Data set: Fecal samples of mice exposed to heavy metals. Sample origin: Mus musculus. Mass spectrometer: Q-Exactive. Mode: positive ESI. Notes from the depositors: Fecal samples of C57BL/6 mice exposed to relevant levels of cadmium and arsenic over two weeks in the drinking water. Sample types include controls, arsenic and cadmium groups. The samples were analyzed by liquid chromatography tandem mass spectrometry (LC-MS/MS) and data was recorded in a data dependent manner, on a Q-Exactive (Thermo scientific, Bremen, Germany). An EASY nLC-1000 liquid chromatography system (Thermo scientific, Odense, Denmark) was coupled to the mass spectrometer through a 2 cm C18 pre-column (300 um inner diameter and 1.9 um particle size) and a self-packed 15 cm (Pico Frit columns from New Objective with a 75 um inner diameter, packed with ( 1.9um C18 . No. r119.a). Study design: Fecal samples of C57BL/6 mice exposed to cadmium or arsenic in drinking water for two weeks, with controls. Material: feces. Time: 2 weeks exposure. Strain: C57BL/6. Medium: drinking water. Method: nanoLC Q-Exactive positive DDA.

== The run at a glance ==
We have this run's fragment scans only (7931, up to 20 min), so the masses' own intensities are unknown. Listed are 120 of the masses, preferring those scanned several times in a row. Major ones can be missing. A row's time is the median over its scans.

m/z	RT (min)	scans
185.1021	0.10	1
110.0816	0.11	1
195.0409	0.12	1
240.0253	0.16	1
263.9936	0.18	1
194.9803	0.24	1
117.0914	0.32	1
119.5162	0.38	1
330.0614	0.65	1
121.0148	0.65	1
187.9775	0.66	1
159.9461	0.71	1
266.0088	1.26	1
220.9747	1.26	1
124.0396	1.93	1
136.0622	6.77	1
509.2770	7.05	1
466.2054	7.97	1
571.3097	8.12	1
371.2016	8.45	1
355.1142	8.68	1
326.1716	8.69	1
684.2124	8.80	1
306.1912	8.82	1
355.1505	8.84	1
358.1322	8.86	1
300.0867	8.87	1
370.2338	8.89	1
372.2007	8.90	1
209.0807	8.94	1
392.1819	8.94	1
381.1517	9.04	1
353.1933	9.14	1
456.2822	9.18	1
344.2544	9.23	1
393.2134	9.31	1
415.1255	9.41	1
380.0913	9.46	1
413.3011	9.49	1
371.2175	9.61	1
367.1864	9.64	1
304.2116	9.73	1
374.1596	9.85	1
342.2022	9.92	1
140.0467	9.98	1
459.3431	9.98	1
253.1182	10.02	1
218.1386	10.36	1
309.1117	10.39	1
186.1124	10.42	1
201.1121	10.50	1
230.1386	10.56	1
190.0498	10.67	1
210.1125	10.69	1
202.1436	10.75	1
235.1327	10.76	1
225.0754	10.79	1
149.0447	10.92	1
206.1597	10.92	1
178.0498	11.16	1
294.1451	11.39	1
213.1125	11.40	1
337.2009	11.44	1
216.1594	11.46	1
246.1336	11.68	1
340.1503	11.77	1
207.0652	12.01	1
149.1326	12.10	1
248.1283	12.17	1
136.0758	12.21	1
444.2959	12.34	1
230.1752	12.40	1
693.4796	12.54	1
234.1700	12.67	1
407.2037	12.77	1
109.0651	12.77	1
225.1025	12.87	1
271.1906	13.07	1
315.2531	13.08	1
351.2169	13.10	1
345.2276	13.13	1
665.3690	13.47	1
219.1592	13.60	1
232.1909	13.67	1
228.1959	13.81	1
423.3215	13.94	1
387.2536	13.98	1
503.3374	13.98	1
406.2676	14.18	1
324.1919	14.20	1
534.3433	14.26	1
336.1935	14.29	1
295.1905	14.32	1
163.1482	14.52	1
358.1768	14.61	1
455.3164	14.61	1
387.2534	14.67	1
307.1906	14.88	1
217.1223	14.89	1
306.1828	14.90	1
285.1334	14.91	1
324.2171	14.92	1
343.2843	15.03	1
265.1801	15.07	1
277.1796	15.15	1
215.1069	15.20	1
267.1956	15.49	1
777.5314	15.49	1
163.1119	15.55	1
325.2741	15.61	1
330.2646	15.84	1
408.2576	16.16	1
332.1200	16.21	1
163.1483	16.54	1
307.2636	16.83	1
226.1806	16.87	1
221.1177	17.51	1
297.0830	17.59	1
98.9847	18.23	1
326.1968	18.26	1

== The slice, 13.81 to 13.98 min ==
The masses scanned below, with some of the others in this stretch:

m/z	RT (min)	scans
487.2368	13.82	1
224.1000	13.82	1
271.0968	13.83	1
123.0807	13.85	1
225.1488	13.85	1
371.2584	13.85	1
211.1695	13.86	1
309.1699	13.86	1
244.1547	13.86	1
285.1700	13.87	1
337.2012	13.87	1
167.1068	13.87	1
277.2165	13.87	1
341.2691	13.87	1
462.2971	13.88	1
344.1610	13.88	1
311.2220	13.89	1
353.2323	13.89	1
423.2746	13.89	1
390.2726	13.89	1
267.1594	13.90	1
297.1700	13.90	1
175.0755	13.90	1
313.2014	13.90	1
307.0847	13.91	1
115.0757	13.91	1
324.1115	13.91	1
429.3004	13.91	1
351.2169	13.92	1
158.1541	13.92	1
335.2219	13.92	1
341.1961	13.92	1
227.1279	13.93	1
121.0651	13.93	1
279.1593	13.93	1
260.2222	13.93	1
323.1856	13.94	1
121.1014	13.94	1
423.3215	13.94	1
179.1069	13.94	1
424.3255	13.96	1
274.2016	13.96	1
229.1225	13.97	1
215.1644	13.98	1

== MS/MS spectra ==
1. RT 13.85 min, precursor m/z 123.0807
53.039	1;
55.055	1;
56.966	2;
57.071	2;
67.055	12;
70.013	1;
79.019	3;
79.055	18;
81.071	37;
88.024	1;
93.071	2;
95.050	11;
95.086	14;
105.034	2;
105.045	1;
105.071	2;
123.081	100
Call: Ion formula C8H11O+; adduct and structure open. Estimated probability 1.00.
Peak formulas, by exact mass:
  m/z 57.071 C4H9+ (C4H2O lost)
  m/z 67.055 C5H7+ (C3H4O lost)
  m/z 79.019 C5H3O+ (C3H8 lost)
  m/z 79.055 C6H7+ (C2H4O lost)
  m/z 81.071 C6H9+ (C2H2O lost)
  m/z 93.071 C7H9+ (CH2O lost)
  m/z 95.050 C6H7O+ (C2H4 lost)
  m/z 95.086 C7H11+ (CO lost)
  m/z 105.071 C8H9+ (H2O lost)
  m/z 123.081 precursor

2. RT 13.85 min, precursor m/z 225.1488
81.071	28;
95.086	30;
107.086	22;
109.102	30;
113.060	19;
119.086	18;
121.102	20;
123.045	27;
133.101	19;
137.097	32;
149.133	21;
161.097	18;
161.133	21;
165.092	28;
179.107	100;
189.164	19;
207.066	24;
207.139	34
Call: C13H21O3+; most likely C13H20O3 as [M+H]+. No structure assigned. Estimated probability 0.83.
Peak formulas, by exact mass:
  m/z 81.071 C6H9+
  m/z 95.086 C7H11+
  m/z 107.086 C8H11+
  m/z 109.102 C8H13+
  m/z 113.060 C6H9O2+
  m/z 119.086 C9H11+
  m/z 121.102 C9H13+
  m/z 123.045 C7H7O2+
  m/z 133.101 C10H13+ (C3H8O3 lost)
  m/z 137.097 C9H13O+ (C4H8O2 lost)
  m/z 149.133 C11H17+ (C2H4O3 lost)
  m/z 161.097 C11H13O+
  m/z 161.133 C12H17+ (CH2O2 + H2O lost)
  m/z 165.092 C10H13O2+ (C3H8O lost)
  m/z 179.107 C11H15O2+ (C2H6O lost)
  m/z 207.139 C13H19O2+ (H2O lost)

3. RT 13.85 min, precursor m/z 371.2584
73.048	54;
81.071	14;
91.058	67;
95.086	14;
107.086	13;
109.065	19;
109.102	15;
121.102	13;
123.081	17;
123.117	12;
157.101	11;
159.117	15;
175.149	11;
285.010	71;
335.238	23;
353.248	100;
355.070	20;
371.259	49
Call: C24H35O3+; most likely C24H38O5 as [M+H-2H2O]+. No structure assigned. Estimated probability 0.75. Class: Steroids and steroid derivatives.
Peak formulas, by exact mass:
  m/z 81.071 C6H9+
  m/z 95.086 C7H11+
  m/z 107.086 C8H11+
  m/z 109.065 C7H9O+
  m/z 109.102 C8H13+
  m/z 121.102 C9H13+
  m/z 123.081 C8H11O+
  m/z 123.117 C9H15+
  m/z 157.101 C12H13+
  m/z 159.117 C12H15+
  m/z 175.149 C13H19+
  m/z 335.238 C24H31O+ (2 H2O lost)
  m/z 353.248 C24H33O2+ (H2O lost)
  m/z 371.259 precursor

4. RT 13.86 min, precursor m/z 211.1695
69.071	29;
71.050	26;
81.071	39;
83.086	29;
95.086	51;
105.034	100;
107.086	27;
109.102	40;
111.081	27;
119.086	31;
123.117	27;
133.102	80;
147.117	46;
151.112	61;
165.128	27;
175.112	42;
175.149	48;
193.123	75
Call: C13H23O2+; most likely C13H22O2 as [M+H]+. No structure assigned. Estimated probability 0.86.
Peak formulas, by exact mass:
  m/z 69.071 C5H9+
  m/z 71.050 C4H7O+
  m/z 81.071 C6H9+
  m/z 83.086 C6H11+
  m/z 95.086 C7H11+
  m/z 107.086 C8H11+
  m/z 109.102 C8H13+
  m/z 111.081 C7H11O+
  m/z 123.117 C9H15+ (C4H8O2 lost)
  m/z 133.102 C10H13+
  m/z 147.117 C11H15+
  m/z 151.112 C10H15O+ (C3H8O lost)
  m/z 165.128 C11H17O+ (C2H6O lost)
  m/z 175.149 C13H19+ (2 H2O lost)

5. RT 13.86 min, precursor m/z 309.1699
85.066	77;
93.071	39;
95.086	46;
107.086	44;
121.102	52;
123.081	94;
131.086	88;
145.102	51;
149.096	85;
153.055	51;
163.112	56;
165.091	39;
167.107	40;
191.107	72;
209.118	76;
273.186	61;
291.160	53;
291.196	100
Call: Ion formula C17H25O5+; adduct and structure open. Estimated probability 0.96.
Peak formulas, by exact mass:
  m/z 85.066 C5H9O+
  m/z 93.071 C7H9+
  m/z 95.086 C7H11+
  m/z 107.086 C8H11+
  m/z 121.102 C9H13+
  m/z 123.081 C8H11O+
  m/z 131.086 C10H11+
  m/z 145.102 C11H13+
  m/z 149.096 C10H13O+
  m/z 153.055 C8H9O3+
  m/z 163.112 C11H15O+
  m/z 165.091 C10H13O2+
  m/z 167.107 C10H15O2+
  m/z 191.107 C12H15O2+
  m/z 209.118 C12H17O3+
  m/z 291.160 C17H23O4+ (H2O lost)

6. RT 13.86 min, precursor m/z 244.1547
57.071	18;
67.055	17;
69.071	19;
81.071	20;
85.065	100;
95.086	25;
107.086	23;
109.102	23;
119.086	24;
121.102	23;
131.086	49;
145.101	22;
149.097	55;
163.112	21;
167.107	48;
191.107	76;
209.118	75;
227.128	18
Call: Ion formula C12H22NO4+; adduct and structure open. Estimated probability 1.00. Class: Fatty Acyls.
Peak formulas, by exact mass:
  m/z 57.071 C4H9+
  m/z 67.055 C5H7+
  m/z 69.071 C5H9+
  m/z 81.071 C6H9+
  m/z 85.065 C5H9O+
  m/z 95.086 C7H11+
  m/z 107.086 C8H11+
  m/z 109.102 C8H13+
  m/z 119.086 C9H11+
  m/z 121.102 C9H13+
  m/z 131.086 C10H11+
  m/z 145.101 C11H13+
  m/z 149.097 C10H13O+
  m/z 163.112 C11H15O+
  m/z 167.107 C10H15O2+ (C2H7NO2 lost)
  m/z 191.107 C12H15O2+ (2 H2O + NH3 lost)
  m/z 209.118 C12H17O3+ (H2O + NH3 lost)
  m/z 227.128 C12H19O4+ (NH3 lost)

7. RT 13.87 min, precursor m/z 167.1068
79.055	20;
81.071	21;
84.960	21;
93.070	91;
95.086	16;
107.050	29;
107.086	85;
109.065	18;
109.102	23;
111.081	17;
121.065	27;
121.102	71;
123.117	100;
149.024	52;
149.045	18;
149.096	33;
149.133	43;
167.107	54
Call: Ion formula C10H15O2+; adduct and structure open. May be an in-source fragment. Estimated probability 1.00.
Peak formulas, by exact mass:
  m/z 79.055 C6H7+ (C4H8O2 lost)
  m/z 81.071 C6H9+ (C4H6O2 lost)
  m/z 93.070 C7H9+ (C3H6O2 lost)
  m/z 95.086 C7H11+ (C3H4O2 lost)
  m/z 107.050 C7H7O+ (C3H8O lost)
  m/z 107.086 C8H11+ (C2H4O2 lost)
  m/z 109.065 C7H9O+ (C3H6O lost)
  m/z 109.102 C8H13+ (C2H2O2 lost)
  m/z 111.081 C7H11O+ (C3H4O lost)
  m/z 121.065 C8H9O+ (C2H6O lost)
  m/z 121.102 C9H13+ (CH2O2 lost)
  m/z 123.117 C9H15+ (CO2 lost)
  m/z 149.096 C10H13O+ (H2O lost)
  m/z 167.107 precursor

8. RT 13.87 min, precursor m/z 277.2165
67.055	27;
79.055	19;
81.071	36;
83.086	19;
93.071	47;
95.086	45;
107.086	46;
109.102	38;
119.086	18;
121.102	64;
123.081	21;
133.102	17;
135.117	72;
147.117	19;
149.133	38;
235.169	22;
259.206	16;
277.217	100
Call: Ion formula C18H29O2+; adduct and structure open. Estimated probability 1.00.
Peak formulas, by exact mass:
  m/z 67.055 C5H7+
  m/z 79.055 C6H7+
  m/z 81.071 C6H9+
  m/z 83.086 C6H11+
  m/z 93.071 C7H9+
  m/z 95.086 C7H11+
  m/z 107.086 C8H11+
  m/z 109.102 C8H13+
  m/z 119.086 C9H11+
  m/z 121.102 C9H13+
  m/z 123.081 C8H11O+
  m/z 133.102 C10H13+
  m/z 135.117 C10H15+
  m/z 147.117 C11H15+
  m/z 149.133 C11H17+
  m/z 235.169 C15H23O2+ (C3H6 lost)
  m/z 259.206 C18H27O+ (H2O lost)
  m/z 277.217 precursor

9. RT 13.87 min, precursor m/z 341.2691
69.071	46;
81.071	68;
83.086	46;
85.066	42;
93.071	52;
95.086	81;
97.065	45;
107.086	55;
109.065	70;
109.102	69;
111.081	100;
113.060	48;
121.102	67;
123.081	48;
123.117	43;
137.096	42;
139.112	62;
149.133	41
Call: Ion formula C20H37O4+; adduct and structure open. Estimated probability 1.00.
Peak formulas, by exact mass:
  m/z 69.071 C5H9+
  m/z 81.071 C6H9+
  m/z 83.086 C6H11+
  m/z 85.066 C5H9O+
  m/z 93.071 C7H9+
  m/z 95.086 C7H11+
  m/z 97.065 C6H9O+
  m/z 107.086 C8H11+
  m/z 109.065 C7H9O+
  m/z 109.102 C8H13+
  m/z 111.081 C7H11O+
  m/z 113.060 C6H9O2+
  m/z 121.102 C9H13+
  m/z 123.081 C8H11O+
  m/z 123.117 C9H15+
  m/z 137.096 C9H13O+
  m/z 139.112 C9H15O+
  m/z 149.133 C11H17+

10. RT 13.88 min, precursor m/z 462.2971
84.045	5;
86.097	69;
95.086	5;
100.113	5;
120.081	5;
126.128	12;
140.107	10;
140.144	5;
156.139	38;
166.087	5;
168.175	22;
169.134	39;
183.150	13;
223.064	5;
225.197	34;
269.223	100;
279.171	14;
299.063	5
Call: C25H40N3O5+; most likely C25H39N3O5 as [M+H]+. No structure assigned. Estimated probability 0.76.
Peak formulas, by exact mass:
  m/z 84.045 C4H6NO+
  m/z 86.097 C5H12N+
  m/z 95.086 C7H11+
  m/z 100.113 C6H14N+
  m/z 120.081 C8H10N+
  m/z 126.128 C8H16N+
  m/z 140.107 C8H14NO+
  m/z 140.144 C9H18N+
  m/z 156.139 C9H18NO+
  m/z 166.087 C9H12NO2+
  m/z 168.175 C11H22N+
  m/z 169.134 C9H17N2O+
  m/z 183.150 C10H19N2O+
  m/z 225.197 C13H25N2O+
  m/z 269.223 C15H29N2O2+
  m/z 279.171 C15H23N2O3+

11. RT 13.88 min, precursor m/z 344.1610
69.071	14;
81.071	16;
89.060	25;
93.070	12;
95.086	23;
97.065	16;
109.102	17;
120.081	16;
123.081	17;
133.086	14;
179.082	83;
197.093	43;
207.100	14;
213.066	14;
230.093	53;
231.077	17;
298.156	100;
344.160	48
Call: C18H22N3O4+; most likely C18H21N3O4 as [M+H]+. No structure assigned. Estimated probability 0.97. Class: Carboxylic acids and derivatives.
Peak formulas, by exact mass:
  m/z 69.071 C5H9+
  m/z 81.071 C6H9+
  m/z 93.070 C7H9+
  m/z 95.086 C7H11+
  m/z 97.065 C6H9O+
  m/z 109.102 C8H13+
  m/z 120.081 C8H10N+
  m/z 123.081 C8H11O+
  m/z 179.082 C9H11N2O2+
  m/z 197.093 C9H13N2O3+
  m/z 207.100 C10H13N3O2+•
  m/z 213.066 C12H9N2O2+
  m/z 230.093 C12H12N3O2+
  m/z 231.077 C12H11N2O3+
  m/z 298.156 C17H20N3O2+ (CH2O2 lost)
  m/z 344.160 precursor

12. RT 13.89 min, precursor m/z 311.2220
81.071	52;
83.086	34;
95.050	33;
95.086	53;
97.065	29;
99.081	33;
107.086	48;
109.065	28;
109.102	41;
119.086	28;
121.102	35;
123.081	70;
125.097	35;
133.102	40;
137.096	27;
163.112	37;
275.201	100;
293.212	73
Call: Ion formula C18H31O4+; adduct and structure open. Estimated probability 1.00. Class: Fatty Acyls.
Peak formulas, by exact mass:
  m/z 81.071 C6H9+
  m/z 83.086 C6H11+
  m/z 95.050 C6H7O+
  m/z 95.086 C7H11+
  m/z 97.065 C6H9O+
  m/z 99.081 C6H11O+
  m/z 107.086 C8H11+
  m/z 109.065 C7H9O+
  m/z 109.102 C8H13+
  m/z 119.086 C9H11+
  m/z 121.102 C9H13+
  m/z 123.081 C8H11O+
  m/z 125.097 C8H13O+
  m/z 133.102 C10H13+
  m/z 137.096 C9H13O+
  m/z 163.112 C11H15O+
  m/z 275.201 C18H27O2+ (2 H2O lost)
  m/z 293.212 C18H29O3+ (H2O lost)

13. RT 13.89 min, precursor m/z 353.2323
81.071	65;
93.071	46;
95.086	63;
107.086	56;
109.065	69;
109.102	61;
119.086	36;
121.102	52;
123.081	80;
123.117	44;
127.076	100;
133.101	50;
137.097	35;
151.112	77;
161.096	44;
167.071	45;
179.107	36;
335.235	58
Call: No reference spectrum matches. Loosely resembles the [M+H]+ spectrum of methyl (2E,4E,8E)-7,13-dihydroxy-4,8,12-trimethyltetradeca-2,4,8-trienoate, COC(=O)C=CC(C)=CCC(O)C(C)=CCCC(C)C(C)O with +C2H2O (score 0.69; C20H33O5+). Ranked ion formulas (unconfirmed): C20H33O5+ 0.80. Assuming C20H33O5+: assigned product ions: 179.107 C11H15O2+, 167.071 C9H11O3+, 161.096 C11H13O+, 151.112 C10H15O+, 137.097 C9H13O+, 133.101 C10H13+, 127.076 C7H11O2+, 123.117 C9H15+, 123.081 C8H11O+, 121.102 C9H13+, 119.086 C9H11+, 109.102 C8H13+, 109.065 C7H9O+, 107.086 C8H11+, 95.086 C7H11+, 93.071 C7H9+, 81.071 C6H9+.

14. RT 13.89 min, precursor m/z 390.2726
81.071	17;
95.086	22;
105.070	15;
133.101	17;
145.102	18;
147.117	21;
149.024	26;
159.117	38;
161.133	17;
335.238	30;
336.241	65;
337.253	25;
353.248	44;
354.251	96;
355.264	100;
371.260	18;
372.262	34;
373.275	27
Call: Ion formula C24H37O4+; adduct and structure open. Estimated probability 0.95. Class: Steroids and steroid derivatives. What was isolated is the M+1 isotope of that ion.

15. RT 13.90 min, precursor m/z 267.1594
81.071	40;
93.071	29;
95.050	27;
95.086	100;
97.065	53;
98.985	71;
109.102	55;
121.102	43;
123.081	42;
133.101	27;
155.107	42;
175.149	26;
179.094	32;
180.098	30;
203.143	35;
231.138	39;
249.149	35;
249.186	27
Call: Ion formula C15H23O4+; adduct and structure open. Estimated probability 0.99.
Peak formulas, by exact mass:
  m/z 81.071 C6H9+
  m/z 93.071 C7H9+
  m/z 95.050 C6H7O+
  m/z 95.086 C7H11+
  m/z 97.065 C6H9O+
  m/z 109.102 C8H13+
  m/z 121.102 C9H13+
  m/z 123.081 C8H11O+
  m/z 133.101 C10H13+
  m/z 155.107 C9H15O2+
  m/z 175.149 C13H19+ (C2H4O4 lost)
  m/z 203.143 C14H19O+ (CH2O2 + H2O lost)
  m/z 231.138 C15H19O2+ (2 H2O lost)
  m/z 249.149 C15H21O3+ (H2O lost)

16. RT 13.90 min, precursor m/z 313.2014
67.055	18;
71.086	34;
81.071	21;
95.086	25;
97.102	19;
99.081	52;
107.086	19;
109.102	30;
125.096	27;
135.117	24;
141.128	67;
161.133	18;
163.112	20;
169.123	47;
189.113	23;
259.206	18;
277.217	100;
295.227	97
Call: Ion formula C17H29O5+; adduct and structure open. This ion alone may not settle the call. Estimated probability 0.96.
Peak formulas, by exact mass:
  m/z 67.055 C5H7+
  m/z 71.086 C5H11+
  m/z 81.071 C6H9+
  m/z 95.086 C7H11+
  m/z 97.102 C7H13+
  m/z 99.081 C6H11O+
  m/z 107.086 C8H11+
  m/z 109.102 C8H13+
  m/z 125.096 C8H13O+
  m/z 135.117 C10H15+
  m/z 141.128 C9H17O+
  m/z 161.133 C12H17+
  m/z 163.112 C11H15O+
  m/z 169.123 C10H17O2+
  m/z 189.113 C9H17O4+

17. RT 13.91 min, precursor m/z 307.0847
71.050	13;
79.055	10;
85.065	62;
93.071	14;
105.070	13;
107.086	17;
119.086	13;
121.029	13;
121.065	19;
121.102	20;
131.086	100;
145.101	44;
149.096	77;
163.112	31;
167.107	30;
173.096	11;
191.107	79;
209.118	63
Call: Best ion formula, uncertain: C12H19O7S+. Estimated probability 0.55.
Structure candidates for C12H18O7S [M+H]+, most likely first:
  Sulfo jasmonate, O=C(O)CC1CCC(=O)C1CC=CCCOS(=O)(=O)O 0.24
  CC(C=CCC1C(=O)CCC1CC(=O)O)OS(=O)(=O)O 0.06
  not listed 0.70
Peak formulas, by exact mass:
  m/z 71.050 C4H7O+
  m/z 79.055 C6H7+
  m/z 85.065 C5H9O+
  m/z 93.071 C7H9+
  m/z 105.070 C8H9+
  m/z 107.086 C8H11+
  m/z 119.086 C9H11+
  m/z 121.029 C7H5O2+
  m/z 121.065 C8H9O+
  m/z 121.102 C9H13+
  m/z 131.086 C10H11+
  m/z 145.101 C11H13+
  m/z 149.096 C10H13O+
  m/z 163.112 C11H15O+
  m/z 167.107 C10H15O2+
  m/z 209.118 C12H17O3+ (H2O4S lost)

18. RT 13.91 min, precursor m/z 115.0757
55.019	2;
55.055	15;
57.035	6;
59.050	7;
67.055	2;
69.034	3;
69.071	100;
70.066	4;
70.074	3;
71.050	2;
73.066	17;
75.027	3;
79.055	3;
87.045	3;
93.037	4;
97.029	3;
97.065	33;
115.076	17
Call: Ion formula C6H11O2+; adduct and structure open. Estimated probability 1.00. Class: Lactones.
Peak formulas, by exact mass:
  m/z 55.055 C4H7+ (C2H4O2 lost)
  m/z 57.035 C3H5O+ (C3H6O lost)
  m/z 59.050 C3H7O+ (C3H4O lost)
  m/z 69.071 C5H9+ (CH2O2 lost)
  m/z 73.066 C4H9O+ (C2H2O lost)
  m/z 97.065 C6H9O+ (H2O lost)
  m/z 115.076 precursor

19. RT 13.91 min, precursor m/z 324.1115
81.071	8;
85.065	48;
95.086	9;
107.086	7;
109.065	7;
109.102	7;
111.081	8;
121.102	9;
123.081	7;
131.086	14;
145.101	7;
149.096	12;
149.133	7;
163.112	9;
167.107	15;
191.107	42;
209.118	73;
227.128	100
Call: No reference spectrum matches. Ranked ion formulas (unconfirmed): C15H19ClN3O3+ 0.43. Fragments with one fitting formula: 149.133 C11H17+, 145.101 C11H13+, 131.086 C10H11+, 123.081 C8H11O+, 121.102 C9H13+, 111.081 C7H11O+, 109.102 C8H13+, 109.065 C7H9O+, 107.086 C8H11+, 95.086 C7H11+, 85.065 C5H9O+, 81.071 C6H9+.

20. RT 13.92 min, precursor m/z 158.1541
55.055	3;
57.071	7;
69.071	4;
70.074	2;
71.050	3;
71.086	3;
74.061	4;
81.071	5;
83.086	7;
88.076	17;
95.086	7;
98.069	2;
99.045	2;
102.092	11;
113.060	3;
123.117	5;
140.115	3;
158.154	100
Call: Tentatively Nonanamide, CCCCCCCCC(N)=O (C9H19NO, [M+H]+). Estimated probability 0.60.
Structure candidates for C9H19NO [M+H]+, most likely first:
  Nonanamide, CCCCCCCCC(N)=O 0.60
  not listed 0.40
Peak formulas, by exact mass:
  m/z 55.055 C4H7+
  m/z 57.071 C4H9+
  m/z 69.071 C5H9+ (C4H11NO lost)
  m/z 71.050 C4H7O+ (C5H13N lost)
  m/z 71.086 C5H11+ (C4H9NO lost)
  m/z 74.061 C3H8NO+ (C6H12 lost)
  m/z 81.071 C6H9+
  m/z 83.086 C6H11+ (C3H9NO lost)
  m/z 88.076 C4H10NO+ (C5H10 lost)
  m/z 95.086 C7H11+
  m/z 102.092 C5H12NO+ (C4H8 lost)
  m/z 123.117 C9H15+ (H2O + NH3 lost)
  m/z 158.154 precursor

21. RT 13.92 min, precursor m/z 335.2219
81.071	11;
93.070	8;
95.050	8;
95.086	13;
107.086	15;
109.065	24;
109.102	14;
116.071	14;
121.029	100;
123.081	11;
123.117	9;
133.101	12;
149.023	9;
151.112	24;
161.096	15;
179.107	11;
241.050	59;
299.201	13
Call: C20H31O4+; most likely C20H30O4 as [M+H]+. No structure assigned. Estimated probability 0.86.
Peak formulas, by exact mass:
  m/z 81.071 C6H9+
  m/z 93.070 C7H9+
  m/z 95.050 C6H7O+
  m/z 95.086 C7H11+
  m/z 107.086 C8H11+
  m/z 109.065 C7H9O+
  m/z 109.102 C8H13+
  m/z 121.029 C7H5O2+
  m/z 123.081 C8H11O+
  m/z 123.117 C9H15+
  m/z 133.101 C10H13+
  m/z 149.023 C8H5O3+
  m/z 151.112 C10H15O+
  m/z 161.096 C11H13O+
  m/z 179.107 C11H15O2+
  m/z 299.201 C20H27O2+ (2 H2O lost)

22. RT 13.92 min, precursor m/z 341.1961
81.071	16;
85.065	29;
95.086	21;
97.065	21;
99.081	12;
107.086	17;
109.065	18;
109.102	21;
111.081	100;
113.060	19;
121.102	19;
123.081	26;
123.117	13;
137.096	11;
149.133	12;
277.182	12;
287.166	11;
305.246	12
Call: C18H29O6+; most likely C18H28O6 as [M+H]+. No structure assigned. Estimated probability 0.75.
Peak formulas, by exact mass:
  m/z 81.071 C6H9+
  m/z 85.065 C5H9O+
  m/z 95.086 C7H11+
  m/z 97.065 C6H9O+
  m/z 99.081 C6H11O+
  m/z 107.086 C8H11+
  m/z 109.065 C7H9O+
  m/z 109.102 C8H13+
  m/z 111.081 C7H11O+
  m/z 113.060 C6H9O2+
  m/z 121.102 C9H13+
  m/z 123.081 C8H11O+
  m/z 123.117 C9H15+
  m/z 137.096 C9H13O+
  m/z 149.133 C11H17+
  m/z 277.182 C17H25O3+ (CH2O2 + H2O lost)
  m/z 287.166 C18H23O3+ (3 H2O lost)

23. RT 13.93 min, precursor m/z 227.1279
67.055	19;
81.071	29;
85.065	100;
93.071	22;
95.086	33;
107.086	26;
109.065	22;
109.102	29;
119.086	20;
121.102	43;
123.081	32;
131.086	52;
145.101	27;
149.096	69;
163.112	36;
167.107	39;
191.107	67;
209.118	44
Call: Ion formula C12H19O4+; adduct and structure open. Estimated probability 1.00. Class: Fatty Acyls.
Peak formulas, by exact mass:
  m/z 67.055 C5H7+
  m/z 81.071 C6H9+
  m/z 85.065 C5H9O+
  m/z 93.071 C7H9+
  m/z 95.086 C7H11+
  m/z 107.086 C8H11+
  m/z 109.065 C7H9O+
  m/z 109.102 C8H13+
  m/z 119.086 C9H11+
  m/z 121.102 C9H13+
  m/z 123.081 C8H11O+
  m/z 131.086 C10H11+
  m/z 145.101 C11H13+
  m/z 149.096 C10H13O+ (C2H6O3 lost)
  m/z 163.112 C11H15O+ (CH2O2 + H2O lost)
  m/z 167.107 C10H15O2+ (C2H4O2 lost)
  m/z 191.107 C12H15O2+ (2 H2O lost)
  m/z 209.118 C12H17O3+ (H2O lost)

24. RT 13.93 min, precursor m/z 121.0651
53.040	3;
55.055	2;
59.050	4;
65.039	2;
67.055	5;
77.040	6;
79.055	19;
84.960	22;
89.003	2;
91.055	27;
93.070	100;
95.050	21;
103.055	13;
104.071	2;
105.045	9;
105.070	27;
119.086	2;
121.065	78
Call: Ion formula C8H9O+; adduct and structure open. Estimated probability 1.00.
Peak formulas, by exact mass:
  m/z 67.055 C5H7+ (C3H2O lost)
  m/z 77.040 C6H5+ (C2H4O lost)
  m/z 79.055 C6H7+ (C2H2O lost)
  m/z 91.055 C7H7+ (CH2O lost)
  m/z 93.070 C7H9+ (CO lost)
  m/z 95.050 C6H7O+ (C2H2 lost)
  m/z 103.055 C8H7+ (H2O lost)
  m/z 121.065 precursor

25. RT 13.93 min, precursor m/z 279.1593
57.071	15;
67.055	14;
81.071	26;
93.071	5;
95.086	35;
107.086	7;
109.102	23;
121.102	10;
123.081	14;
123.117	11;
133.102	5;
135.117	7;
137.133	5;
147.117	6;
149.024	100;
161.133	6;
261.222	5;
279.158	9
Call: C16H22O4, [M+H]+: Dibutyl phthalate or an isomer (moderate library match). CCCCOC(=O)c1ccccc1C(=O)OCCCC. (Benzenoids > Benzene and substituted derivatives).
Peak formulas, by exact mass:
  m/z 67.055 C5H7+
  m/z 81.071 C6H9+
  m/z 93.071 C7H9+
  m/z 95.086 C7H11+
  m/z 109.102 C8H13+
  m/z 121.102 C9H13+
  m/z 123.081 C8H11O+
  m/z 123.117 C9H15+
  m/z 133.102 C10H13+
  m/z 135.117 C10H15+
  m/z 137.133 C10H17+
  m/z 149.024 C8H5O3+
  m/z 161.133 C12H17+
  m/z 279.158 precursor

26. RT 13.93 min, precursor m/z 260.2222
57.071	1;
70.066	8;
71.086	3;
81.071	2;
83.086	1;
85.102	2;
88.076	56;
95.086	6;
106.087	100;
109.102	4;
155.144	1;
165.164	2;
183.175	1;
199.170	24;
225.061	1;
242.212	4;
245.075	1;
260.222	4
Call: Likely N,N-bis(2-hydroxyethyl)decanamide, CCCCCCCCCC(=O)N(CCO)CCO (C14H29NO3, [M+H]+). Estimated probability 0.77. Class: Fatty Acyls.
Structure candidates for C14H29NO3 [M+H]+, most likely first:
  N,N-bis(2-hydroxyethyl)decanamide, CCCCCCCCCC(=O)N(CCO)CCO 0.77
  not listed 0.23
Peak formulas, by exact mass:
  m/z 70.066 C4H8N+
  m/z 88.076 C4H10NO+
  m/z 95.086 C7H11+
  m/z 106.087 C4H12NO2+ (*N(CCO)CCO)
  m/z 199.170 C12H23O2+ (C2H7NO lost)
  m/z 260.222 precursor

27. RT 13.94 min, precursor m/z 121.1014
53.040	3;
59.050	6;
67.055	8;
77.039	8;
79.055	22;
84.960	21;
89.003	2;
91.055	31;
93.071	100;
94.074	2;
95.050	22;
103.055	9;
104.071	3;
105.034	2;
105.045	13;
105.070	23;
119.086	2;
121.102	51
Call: Ion formula C9H13+; adduct and structure open. Estimated probability 1.00.
Structure candidates for C9H14O [M+H-H2O]+, most likely first:
  2-methylocta-3,5,7-trien-2-ol, C=CC=CC=CC(C)(C)O 0.06
  nona-3,5,7-trien-2-ol, CC=CC=CC=CC(C)O 0.06
  2,6-dimethylhept-5-en-3-yn-2-ol, CC(C)=CC#CC(C)(C)O 0.04
  not listed 0.84
Peak formulas, by exact mass:
  m/z 67.055 C5H7+ (C4H6 lost)
  m/z 77.039 C6H5+ (C3H8 lost)
  m/z 79.055 C6H7+ (C3H6 lost)
  m/z 91.055 C7H7+ (C2H6 lost)
  m/z 93.071 C7H9+ (C2H4 lost)
  m/z 105.070 C8H9+ (CH4 lost)
  m/z 121.102 precursor

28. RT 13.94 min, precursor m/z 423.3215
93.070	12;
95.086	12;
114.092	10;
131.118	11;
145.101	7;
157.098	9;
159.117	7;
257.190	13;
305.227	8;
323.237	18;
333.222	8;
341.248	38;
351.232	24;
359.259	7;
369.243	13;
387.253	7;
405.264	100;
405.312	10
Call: Ion formula C24H43N2O4+; adduct and structure open. A better scan would help confirm this. Much of the strong signal is not assigned to this ion.

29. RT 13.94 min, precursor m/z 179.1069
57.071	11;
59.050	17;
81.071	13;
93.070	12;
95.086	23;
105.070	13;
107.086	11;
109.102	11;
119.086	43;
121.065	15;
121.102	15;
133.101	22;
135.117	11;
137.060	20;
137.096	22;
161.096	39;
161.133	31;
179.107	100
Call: Ion formula C11H15O2+; adduct and structure open. May be an in-source fragment. Estimated probability 1.00.
Peak formulas, by exact mass:
  m/z 57.071 C4H9+
  m/z 59.050 C3H7O+
  m/z 81.071 C6H9+ (C5H6O2 lost)
  m/z 93.070 C7H9+ (C4H6O2 lost)
  m/z 95.086 C7H11+ (C4H4O2 lost)
  m/z 105.070 C8H9+ (C3H6O2 lost)
  m/z 107.086 C8H11+ (C3H4O2 lost)
  m/z 109.102 C8H13+ (C3H2O2 lost)
  m/z 119.086 C9H11+ (C2H4O2 lost)
  m/z 121.065 C8H9O+ (C3H6O lost)
  m/z 121.102 C9H13+ (C2H2O2 lost)
  m/z 133.101 C10H13+ (CH2O2 lost)
  m/z 135.117 C10H15+ (CO2 lost)
  m/z 137.060 C8H9O2+ (C3H6 lost)
  m/z 137.096 C9H13O+ (C2H2O lost)
  m/z 161.096 C11H13O+ (H2O lost)
  m/z 179.107 precursor

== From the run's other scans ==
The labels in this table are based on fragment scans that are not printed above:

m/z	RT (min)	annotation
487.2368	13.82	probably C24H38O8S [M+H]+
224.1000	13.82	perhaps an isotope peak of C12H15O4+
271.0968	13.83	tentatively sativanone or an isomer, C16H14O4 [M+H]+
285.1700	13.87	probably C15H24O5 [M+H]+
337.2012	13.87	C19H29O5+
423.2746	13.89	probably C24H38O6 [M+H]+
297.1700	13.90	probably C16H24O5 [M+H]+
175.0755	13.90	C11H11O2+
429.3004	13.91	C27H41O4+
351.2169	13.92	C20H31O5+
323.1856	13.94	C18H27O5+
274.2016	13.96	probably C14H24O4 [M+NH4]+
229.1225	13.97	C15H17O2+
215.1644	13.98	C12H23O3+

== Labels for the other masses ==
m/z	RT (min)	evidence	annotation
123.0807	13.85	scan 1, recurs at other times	C8H11O+ (perhaps background, or a peak's tail)
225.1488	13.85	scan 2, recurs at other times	probably C13H20O3 [M+H]+ (perhaps background, or a peak's tail)
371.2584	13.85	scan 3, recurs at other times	probably C24H38O5 [M+H-2H2O]+ (perhaps background, or a peak's tail)
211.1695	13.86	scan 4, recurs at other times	probably C13H22O2 [M+H]+ (perhaps background, or a peak's tail)
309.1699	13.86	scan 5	C17H25O5+
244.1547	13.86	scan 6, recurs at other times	C12H22NO4+ (perhaps background, or a peak's tail)
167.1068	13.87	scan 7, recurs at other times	C10H15O2+ (perhaps background, or a peak's tail)
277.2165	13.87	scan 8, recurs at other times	C18H29O2+ (perhaps background, or a peak's tail)
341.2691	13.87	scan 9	C20H37O4+
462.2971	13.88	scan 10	probably C25H39N3O5 [M+H]+
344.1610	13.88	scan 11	probably C18H21N3O4 [M+H]+
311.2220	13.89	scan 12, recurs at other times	C18H31O4+ (perhaps background, or a peak's tail)
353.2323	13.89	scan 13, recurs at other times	unlabelled (perhaps background, or a peak's tail)
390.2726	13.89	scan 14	perhaps an isotope peak of C24H37O4+
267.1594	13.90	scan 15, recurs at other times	C15H23O4+ (perhaps background, or a peak's tail)
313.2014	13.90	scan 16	probably C17H29O5+
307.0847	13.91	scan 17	tentatively C12H19O7S+
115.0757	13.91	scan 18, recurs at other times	C6H11O2+ (perhaps background, or a peak's tail)
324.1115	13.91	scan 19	unlabelled
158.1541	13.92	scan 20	tentatively Nonanamide, C9H19NO [M+H]+, usually a lab contaminant
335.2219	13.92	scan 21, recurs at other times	probably C20H30O4 [M+H]+ (perhaps background, or a peak's tail)
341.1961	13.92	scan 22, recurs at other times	probably C18H28O6 [M+H]+ (perhaps background, or a peak's tail)
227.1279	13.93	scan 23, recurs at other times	C12H19O4+ (perhaps background, or a peak's tail)
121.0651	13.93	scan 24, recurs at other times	C8H9O+ (perhaps background, or a peak's tail)
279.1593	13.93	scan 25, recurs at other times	tentatively Dibutyl phthalate or an isomer, C16H22O4 [M+H]+, usually a lab contaminant (perhaps background, or a peak's tail)
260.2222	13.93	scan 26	likely N,N-bis(2-hydroxyethyl)decanamide, C14H29NO3 [M+H]+, usually a lab contaminant
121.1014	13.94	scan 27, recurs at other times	C9H13+ (perhaps background, or a peak's tail)
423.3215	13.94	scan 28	probably C24H43N2O4+ (the spectrum may be mixed)
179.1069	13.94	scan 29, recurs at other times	C11H15O2+ (perhaps background, or a peak's tail)
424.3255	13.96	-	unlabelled